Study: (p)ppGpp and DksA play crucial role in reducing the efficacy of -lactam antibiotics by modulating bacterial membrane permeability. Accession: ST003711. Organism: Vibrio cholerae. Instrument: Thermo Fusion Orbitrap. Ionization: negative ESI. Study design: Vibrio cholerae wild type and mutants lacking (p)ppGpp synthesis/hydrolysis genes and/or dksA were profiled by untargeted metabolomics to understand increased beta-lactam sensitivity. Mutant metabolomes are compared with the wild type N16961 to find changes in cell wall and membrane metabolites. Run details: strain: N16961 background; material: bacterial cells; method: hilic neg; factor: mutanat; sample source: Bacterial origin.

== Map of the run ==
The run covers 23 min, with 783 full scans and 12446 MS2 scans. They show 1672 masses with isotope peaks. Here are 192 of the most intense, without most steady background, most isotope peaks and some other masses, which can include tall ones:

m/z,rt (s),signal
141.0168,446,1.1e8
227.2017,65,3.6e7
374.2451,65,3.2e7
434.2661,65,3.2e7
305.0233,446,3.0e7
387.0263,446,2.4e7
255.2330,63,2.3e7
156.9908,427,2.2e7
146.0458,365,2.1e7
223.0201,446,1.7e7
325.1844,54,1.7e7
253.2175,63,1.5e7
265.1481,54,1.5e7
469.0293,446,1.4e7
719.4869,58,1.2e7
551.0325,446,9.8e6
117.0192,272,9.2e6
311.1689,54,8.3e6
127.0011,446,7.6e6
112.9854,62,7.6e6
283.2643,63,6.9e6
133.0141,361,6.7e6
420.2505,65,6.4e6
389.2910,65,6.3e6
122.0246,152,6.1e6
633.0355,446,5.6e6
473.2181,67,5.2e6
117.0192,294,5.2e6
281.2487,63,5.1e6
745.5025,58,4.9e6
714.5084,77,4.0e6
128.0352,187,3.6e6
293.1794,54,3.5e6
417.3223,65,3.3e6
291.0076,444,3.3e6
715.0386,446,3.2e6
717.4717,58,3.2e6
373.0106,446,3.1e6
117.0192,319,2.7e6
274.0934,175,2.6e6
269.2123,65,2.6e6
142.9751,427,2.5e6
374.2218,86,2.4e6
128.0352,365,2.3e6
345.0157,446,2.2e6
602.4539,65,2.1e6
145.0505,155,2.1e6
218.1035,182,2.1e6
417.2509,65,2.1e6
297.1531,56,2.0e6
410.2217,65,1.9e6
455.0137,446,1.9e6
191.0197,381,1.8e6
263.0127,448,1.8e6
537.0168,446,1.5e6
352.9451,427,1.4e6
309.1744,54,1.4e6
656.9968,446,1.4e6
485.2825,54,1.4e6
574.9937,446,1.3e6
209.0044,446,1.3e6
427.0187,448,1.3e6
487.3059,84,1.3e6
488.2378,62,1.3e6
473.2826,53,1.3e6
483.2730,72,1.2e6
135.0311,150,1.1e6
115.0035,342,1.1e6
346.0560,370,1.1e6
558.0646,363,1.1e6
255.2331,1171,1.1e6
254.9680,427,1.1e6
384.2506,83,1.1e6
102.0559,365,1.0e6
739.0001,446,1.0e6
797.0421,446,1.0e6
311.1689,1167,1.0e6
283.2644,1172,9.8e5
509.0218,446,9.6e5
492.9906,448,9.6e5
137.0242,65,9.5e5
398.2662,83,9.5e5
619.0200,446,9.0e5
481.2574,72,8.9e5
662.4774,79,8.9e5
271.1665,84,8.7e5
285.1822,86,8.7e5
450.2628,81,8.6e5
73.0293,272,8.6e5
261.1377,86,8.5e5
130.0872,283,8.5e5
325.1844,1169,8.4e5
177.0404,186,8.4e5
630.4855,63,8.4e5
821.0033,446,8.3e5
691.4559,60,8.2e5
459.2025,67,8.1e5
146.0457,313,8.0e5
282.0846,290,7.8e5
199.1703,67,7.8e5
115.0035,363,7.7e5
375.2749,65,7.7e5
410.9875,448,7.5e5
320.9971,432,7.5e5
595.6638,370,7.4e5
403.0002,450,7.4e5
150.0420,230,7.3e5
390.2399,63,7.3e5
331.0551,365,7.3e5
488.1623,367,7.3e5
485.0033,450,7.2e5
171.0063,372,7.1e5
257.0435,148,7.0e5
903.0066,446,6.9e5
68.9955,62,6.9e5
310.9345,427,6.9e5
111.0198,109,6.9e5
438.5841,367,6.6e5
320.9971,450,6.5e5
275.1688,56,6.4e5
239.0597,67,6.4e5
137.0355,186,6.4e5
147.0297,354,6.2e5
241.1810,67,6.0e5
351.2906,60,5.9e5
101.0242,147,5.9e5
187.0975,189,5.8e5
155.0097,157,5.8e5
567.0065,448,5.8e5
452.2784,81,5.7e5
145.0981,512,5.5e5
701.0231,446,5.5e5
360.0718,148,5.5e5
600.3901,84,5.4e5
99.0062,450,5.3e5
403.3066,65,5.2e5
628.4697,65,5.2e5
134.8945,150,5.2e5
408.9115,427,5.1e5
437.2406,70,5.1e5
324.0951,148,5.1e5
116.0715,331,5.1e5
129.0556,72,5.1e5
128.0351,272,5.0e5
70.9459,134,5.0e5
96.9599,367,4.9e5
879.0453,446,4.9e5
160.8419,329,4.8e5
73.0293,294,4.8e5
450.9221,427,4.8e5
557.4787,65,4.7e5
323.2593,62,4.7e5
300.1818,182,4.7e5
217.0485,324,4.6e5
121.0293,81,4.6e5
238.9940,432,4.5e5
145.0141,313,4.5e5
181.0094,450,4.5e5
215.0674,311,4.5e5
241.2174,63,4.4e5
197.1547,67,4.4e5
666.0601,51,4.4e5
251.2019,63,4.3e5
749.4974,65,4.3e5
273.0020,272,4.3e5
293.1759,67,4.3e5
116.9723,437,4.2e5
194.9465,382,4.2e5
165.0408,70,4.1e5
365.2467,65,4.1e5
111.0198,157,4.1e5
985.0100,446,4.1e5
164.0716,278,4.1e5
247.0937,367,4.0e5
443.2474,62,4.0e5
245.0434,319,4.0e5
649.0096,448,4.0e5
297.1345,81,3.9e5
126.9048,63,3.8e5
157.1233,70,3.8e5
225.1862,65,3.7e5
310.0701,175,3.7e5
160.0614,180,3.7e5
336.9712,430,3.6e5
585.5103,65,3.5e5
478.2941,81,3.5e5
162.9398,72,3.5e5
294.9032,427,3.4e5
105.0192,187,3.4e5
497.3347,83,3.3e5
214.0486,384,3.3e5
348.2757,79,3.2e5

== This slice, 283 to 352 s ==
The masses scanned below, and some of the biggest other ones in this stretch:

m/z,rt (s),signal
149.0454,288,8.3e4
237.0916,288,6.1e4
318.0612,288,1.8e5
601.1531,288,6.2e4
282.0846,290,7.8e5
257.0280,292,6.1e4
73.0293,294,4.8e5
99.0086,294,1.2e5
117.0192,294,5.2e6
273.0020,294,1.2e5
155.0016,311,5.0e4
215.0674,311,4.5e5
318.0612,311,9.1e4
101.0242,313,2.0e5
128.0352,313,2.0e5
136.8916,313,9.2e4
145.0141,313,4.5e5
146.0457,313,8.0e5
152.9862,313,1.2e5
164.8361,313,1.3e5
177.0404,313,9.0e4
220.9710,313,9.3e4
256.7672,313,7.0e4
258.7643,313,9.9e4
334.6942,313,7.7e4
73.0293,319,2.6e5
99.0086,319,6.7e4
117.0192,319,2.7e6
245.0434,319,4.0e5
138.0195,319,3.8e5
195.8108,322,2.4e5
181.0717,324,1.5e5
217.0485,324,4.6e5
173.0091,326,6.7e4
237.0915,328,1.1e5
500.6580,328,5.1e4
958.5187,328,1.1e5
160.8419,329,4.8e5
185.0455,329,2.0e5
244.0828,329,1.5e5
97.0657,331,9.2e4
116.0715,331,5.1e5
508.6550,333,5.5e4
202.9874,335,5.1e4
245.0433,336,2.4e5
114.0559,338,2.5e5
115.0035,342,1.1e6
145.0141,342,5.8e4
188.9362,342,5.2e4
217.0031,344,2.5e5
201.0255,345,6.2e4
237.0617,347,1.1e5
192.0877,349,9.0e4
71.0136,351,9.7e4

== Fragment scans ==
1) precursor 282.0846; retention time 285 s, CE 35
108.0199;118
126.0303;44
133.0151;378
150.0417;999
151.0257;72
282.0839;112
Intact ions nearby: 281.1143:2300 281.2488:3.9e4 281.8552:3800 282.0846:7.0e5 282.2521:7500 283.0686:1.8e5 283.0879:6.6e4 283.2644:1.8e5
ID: [M-H]-, C10H13N5O5, Nc1nc(=O)c2ncn(C3OC(CO)C(O)C3O)c2[nH]1, Guanosine [level 2]. Class: Purine nucleosides.
Fragment ions:
108.0199 C4H2N3O- (loss of C6H10N2O4)
126.0303 C4H4N3O2- (loss of C6H8N2O3)
150.0417 C5H4N5O- from *n1cnc2c(=O)nc(N)[nH]c21
282.0839 C10H12N5O5- precursor

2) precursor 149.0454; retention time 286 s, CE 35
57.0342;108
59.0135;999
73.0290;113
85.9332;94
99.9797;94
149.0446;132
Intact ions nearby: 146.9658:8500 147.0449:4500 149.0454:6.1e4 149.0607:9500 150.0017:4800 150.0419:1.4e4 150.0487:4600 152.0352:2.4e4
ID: Likely formula C5H10O5 ([M-H]-, ion C5H9O5-).
Fragment ions:
57.0342 C3H5O- (loss of C2H4O4)
59.0135 C2H3O2- (loss of C3H6O3)
73.0290 C3H5O2- (loss of C2H4O3)
149.0446 C5H9O5- precursor

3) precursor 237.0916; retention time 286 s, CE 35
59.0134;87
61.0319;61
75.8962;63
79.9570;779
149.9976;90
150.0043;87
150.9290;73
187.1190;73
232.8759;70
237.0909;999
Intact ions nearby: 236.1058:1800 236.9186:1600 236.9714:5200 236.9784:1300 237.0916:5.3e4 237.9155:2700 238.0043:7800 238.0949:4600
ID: Best ion formula, uncertain: C8H17N2O4S-.
Fragment ions:
59.0134 C2H3O2- (loss of C6H14N2O2S)
237.0909 C8H17N2O4S- precursor
Chance of each structure for C8H18N2O4S [M-H]-:
0.45 4-(2-Hydroxyethyl)-1-piperazineethanesulfonic acid, O=S(=O)(O)CCN1CCN(CCO)CC1
0.55 not listed

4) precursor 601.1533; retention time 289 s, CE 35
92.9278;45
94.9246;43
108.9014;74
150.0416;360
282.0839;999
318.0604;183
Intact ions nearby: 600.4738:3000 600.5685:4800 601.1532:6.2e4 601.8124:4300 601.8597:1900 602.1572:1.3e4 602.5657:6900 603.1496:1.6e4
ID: Best ion formula, uncertain: C20H26ClN10O10-. This ion alone may not settle the call.
Fragment ions:
150.0416 C5H4N5O-

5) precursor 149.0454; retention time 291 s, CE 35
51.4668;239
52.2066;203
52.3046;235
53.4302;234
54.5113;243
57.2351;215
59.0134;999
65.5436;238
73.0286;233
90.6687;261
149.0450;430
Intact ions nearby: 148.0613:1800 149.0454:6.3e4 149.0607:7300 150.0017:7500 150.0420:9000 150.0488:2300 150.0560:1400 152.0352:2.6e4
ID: Best ion formula, uncertain: C5H9O5-. Some main peaks are unassigned, so the spectrum may be mixed.

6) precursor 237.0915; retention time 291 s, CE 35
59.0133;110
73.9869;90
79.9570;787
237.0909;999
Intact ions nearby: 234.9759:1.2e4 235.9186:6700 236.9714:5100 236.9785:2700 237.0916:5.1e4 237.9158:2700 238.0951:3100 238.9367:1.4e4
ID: Likely formula C8H18N2O4S ([M-H]-, ion C8H17N2O4S-).
Fragment ions:
59.0133 C2H3O2- (loss of C6H14N2O2S)
237.0909 C8H17N2O4S- precursor
Chance of each structure for C8H18N2O4S [M-H]-:
0.26 4-(2-Hydroxyethyl)-1-piperazineethanesulfonic acid, O=S(=O)(O)CCN1CCN(CCO)CC1
0.06 Valiltramiprosate, CC(C)C(N)C(=O)NCCCS(=O)(=O)O
0.68 not listed

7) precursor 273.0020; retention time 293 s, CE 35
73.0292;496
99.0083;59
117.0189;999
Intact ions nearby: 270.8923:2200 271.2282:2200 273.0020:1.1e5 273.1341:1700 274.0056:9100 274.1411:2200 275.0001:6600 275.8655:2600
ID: Candidate ion formulas, none certain: C6H10O10P-, score 0.83. Top candidate: [M-H]- of C6H11O10P. Assuming C6H10O10P-: fragment formulas: 117.0189 C4H5O4-, 99.0083 C4H3O3-, 73.0292 C3H5O2-.

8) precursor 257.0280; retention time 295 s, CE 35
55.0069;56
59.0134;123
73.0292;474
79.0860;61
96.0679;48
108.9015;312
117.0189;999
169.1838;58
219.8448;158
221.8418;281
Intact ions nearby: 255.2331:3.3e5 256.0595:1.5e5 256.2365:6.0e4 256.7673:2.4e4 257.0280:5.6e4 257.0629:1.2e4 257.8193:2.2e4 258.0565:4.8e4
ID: No confident match or formula.

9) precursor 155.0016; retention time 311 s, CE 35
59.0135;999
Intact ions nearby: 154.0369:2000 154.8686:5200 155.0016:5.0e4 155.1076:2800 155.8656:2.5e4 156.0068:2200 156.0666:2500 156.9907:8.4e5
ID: Best ion formula, uncertain: C3H7O5S-. This spectrum alone may not be enough to confirm it.
Fragment ions:
59.0135 C2H3O2- (loss of CH4O3S)
Chance of each structure for C3H8O5S [M-H]-:
0.39 LLQ, O=S(=O)(O)CC(O)CO
0.61 not listed

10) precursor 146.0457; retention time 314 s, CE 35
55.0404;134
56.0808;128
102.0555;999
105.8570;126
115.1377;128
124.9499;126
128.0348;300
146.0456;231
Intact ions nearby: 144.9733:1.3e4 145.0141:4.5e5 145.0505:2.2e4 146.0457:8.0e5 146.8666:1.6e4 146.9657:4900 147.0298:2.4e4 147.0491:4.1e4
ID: Likely formula C5H9NO4 ([M-H]-, ion C5H8NO4-). A better scan would help confirm this.
Fragment ions:
102.0555 C4H8NO2- (loss of CO2)
128.0348 C5H6NO3- (loss of H2O)
146.0456 C5H8NO4- precursor

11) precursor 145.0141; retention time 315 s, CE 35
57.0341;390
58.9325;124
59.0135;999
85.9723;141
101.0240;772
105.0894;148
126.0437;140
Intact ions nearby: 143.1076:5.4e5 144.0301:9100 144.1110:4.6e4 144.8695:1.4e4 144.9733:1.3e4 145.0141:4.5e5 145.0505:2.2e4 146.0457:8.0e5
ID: Ion formula C5H5O5-; adduct and structure open.
Fragment ions:
57.0341 C3H5O- (loss of C2O4)
59.0135 C2H3O2- (loss of C3H2O3)
101.0240 C4H5O3- (loss of CO2)

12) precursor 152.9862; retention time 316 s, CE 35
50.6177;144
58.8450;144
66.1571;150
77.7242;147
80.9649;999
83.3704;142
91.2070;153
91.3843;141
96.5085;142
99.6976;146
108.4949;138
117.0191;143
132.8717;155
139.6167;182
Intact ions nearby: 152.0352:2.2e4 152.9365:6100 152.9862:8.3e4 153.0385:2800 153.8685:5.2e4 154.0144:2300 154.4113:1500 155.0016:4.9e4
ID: Likely formula C3H6O5S ([M-H]-, ion C3H5O5S-). Some main peaks are unassigned, so the spectrum may be mixed.

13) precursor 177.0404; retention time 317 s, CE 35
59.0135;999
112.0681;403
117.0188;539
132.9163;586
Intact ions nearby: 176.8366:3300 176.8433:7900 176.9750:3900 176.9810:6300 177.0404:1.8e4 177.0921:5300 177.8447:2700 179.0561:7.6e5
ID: Ion formula C6H9O6-; adduct and structure open.
Fragment ions:
59.0135 C2H3O2- (loss of C4H6O4)
117.0188 C4H5O4- (loss of C2H4O2)

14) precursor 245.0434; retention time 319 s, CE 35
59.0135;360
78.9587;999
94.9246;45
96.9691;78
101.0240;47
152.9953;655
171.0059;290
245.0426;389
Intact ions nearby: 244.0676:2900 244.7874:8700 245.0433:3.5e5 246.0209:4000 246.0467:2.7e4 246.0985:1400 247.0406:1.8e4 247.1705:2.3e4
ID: Ion formula C6H14O8P-; adduct and structure open. Class: Organic phosphoric acids and derivatives.
Fragment ions:
59.0135 C2H3O2- (loss of C4H11O6P)
78.9587 O3P- (loss of C6H14O5)
96.9691 H2O4P- (loss of C6H12O4)
101.0240 C4H5O3-
152.9953 C3H6O5P- (loss of C3H8O3)
171.0059 C3H8O6P- (loss of C3H6O2)
245.0426 C6H14O8P- precursor

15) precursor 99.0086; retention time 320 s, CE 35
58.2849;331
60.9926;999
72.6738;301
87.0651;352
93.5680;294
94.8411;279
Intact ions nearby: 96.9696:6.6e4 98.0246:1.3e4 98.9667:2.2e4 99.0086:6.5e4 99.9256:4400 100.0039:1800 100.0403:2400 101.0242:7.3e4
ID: Ion formula C4H3O3-; adduct and structure open. A better scan would help confirm this. Some main peaks are unassigned, so the spectrum may be mixed.

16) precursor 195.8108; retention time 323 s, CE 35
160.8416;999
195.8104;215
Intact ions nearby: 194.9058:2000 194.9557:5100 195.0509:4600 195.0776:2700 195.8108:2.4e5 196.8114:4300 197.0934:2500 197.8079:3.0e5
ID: Reads as inorganic or metal-containing ion.

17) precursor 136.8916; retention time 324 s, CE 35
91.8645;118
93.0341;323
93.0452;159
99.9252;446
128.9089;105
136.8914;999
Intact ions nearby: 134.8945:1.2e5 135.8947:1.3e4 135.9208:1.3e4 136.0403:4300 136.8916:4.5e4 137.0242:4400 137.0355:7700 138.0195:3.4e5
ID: Not annotated.

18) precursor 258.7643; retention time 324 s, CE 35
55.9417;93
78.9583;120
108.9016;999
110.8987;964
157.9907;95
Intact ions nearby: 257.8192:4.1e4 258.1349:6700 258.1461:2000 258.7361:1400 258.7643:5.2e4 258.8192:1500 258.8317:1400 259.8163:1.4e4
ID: Reads as inorganic or metal-containing ion.

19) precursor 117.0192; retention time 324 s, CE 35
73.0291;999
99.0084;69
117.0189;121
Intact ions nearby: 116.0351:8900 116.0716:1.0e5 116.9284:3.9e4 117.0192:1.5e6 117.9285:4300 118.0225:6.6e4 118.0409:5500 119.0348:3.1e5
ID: Likely Succinic acid, O=C(O)CCC(=O)O (C4H6O4, [M-H]-).
Fragment ions:
73.0291 C3H5O2- (loss of CO2)
99.0084 C4H3O3- (loss of H2O)
117.0189 C4H5O4- precursor
Chance of each structure for C4H6O4 [M-H]-:
0.72 Succinic acid, O=C(O)CCC(=O)O
0.28 not listed

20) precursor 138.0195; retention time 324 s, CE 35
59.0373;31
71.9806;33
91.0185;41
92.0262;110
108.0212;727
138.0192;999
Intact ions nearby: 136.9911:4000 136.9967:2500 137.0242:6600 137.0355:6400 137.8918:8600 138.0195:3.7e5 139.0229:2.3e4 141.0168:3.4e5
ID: Likely formula C6H5NO3 ([M-H]-, ion C6H4NO3-).

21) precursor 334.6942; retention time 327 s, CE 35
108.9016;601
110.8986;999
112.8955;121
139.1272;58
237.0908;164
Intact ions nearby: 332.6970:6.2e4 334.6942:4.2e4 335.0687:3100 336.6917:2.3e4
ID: Reads as inorganic or metal-containing ion.

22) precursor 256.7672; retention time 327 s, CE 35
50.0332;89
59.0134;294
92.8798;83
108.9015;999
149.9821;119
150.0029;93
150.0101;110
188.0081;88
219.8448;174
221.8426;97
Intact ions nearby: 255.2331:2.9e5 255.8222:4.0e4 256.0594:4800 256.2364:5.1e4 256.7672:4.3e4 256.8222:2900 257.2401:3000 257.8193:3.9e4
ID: Reads as inorganic or metal-containing ion. The spectrum may be mixed.

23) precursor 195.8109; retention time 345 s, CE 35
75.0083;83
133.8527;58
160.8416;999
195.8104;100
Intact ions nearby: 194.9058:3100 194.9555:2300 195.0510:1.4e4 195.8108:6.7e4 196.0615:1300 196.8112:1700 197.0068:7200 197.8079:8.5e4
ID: Reads as inorganic or metal-containing ion. A better scan would help confirm this.

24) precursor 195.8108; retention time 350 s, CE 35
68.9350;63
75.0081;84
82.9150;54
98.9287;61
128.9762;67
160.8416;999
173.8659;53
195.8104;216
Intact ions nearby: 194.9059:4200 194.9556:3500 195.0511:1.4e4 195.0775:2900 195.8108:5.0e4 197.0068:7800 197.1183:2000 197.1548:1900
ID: Reads as inorganic or metal-containing ion.

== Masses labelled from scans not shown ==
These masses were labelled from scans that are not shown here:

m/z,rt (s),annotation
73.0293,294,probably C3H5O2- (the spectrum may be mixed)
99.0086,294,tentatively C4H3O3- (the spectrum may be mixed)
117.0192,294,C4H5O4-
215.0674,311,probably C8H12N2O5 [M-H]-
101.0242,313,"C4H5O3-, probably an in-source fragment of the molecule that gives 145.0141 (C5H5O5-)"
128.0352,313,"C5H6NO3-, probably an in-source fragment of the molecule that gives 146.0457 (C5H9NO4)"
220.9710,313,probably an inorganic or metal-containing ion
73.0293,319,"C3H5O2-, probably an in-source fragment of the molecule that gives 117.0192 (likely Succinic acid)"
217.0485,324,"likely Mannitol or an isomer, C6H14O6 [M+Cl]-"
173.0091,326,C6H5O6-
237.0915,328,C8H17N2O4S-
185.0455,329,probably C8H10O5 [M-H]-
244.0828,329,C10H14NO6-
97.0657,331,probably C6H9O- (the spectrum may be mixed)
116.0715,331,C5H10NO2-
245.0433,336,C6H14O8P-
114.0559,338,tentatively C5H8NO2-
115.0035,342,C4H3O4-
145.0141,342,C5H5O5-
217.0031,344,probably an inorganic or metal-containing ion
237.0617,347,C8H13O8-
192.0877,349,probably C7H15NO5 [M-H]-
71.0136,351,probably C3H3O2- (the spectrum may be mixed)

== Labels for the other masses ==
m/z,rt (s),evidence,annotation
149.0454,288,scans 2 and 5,probably C5H10O5 [M-H]-
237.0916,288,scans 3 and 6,probably C8H18N2O4S [M-H]-
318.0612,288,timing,probably [M+Cl]- of the molecule that gives 282.0846 (putatively Guanosine)
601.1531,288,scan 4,tentatively C20H26ClN10O10-
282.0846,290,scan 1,"putatively Guanosine, C10H13N5O5 [M-H]-"
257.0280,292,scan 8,no label
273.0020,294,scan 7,no label
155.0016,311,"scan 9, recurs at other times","tentatively C3H7O5S- (perhaps background, or a peak's tail)"
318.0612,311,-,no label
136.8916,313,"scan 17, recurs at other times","no label (perhaps background, or a peak's tail)"
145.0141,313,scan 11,C5H5O5-
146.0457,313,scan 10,probably C5H9NO4 [M-H]-
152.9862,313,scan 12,probably C3H6O5S [M-H]- (the spectrum may be mixed)
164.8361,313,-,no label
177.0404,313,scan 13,C6H9O6-
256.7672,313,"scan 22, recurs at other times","probably an inorganic or metal-containing ion (perhaps background, or a peak's tail)"
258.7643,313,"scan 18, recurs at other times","probably an inorganic or metal-containing ion (perhaps background, or a peak's tail)"
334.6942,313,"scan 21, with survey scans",probably an isotope peak of 332.6970
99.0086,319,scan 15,probably C4H3O3- (the spectrum may be mixed)
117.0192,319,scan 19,"likely Succinic acid, C4H6O4 [M-H]-"
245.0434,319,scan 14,C6H14O8P-
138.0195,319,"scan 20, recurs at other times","probably C6H5NO3 [M-H]- (perhaps background, or a peak's tail)"
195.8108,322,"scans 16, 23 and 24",probably an inorganic or metal-containing ion
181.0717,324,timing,probably [M-H]- of the molecule that gives 217.0485 (likely Mannitol or an isomer)
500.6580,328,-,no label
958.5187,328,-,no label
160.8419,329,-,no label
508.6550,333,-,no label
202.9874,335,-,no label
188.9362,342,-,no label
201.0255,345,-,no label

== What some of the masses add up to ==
- At 290 s, 2 masses probably come from one molecule, putatively Guanosine (C10H13N5O5): 282.0846 [M-H]- and 318.0612 [M+Cl]-.
- At 313 s, 2 masses probably come from one molecule, C5H9NO4: 146.0457 [M-H]- and 128.0352 fragment.
- At 319 s, 2 masses probably come from one molecule, likely Succinic acid (C4H6O4): 117.0192 [M-H]- and 73.0293 fragment.
- At 324 s, 2 masses probably come from one molecule, likely Mannitol or an isomer (C6H14O6): 217.0485 [M+Cl]- and 181.0717 [M-H]-.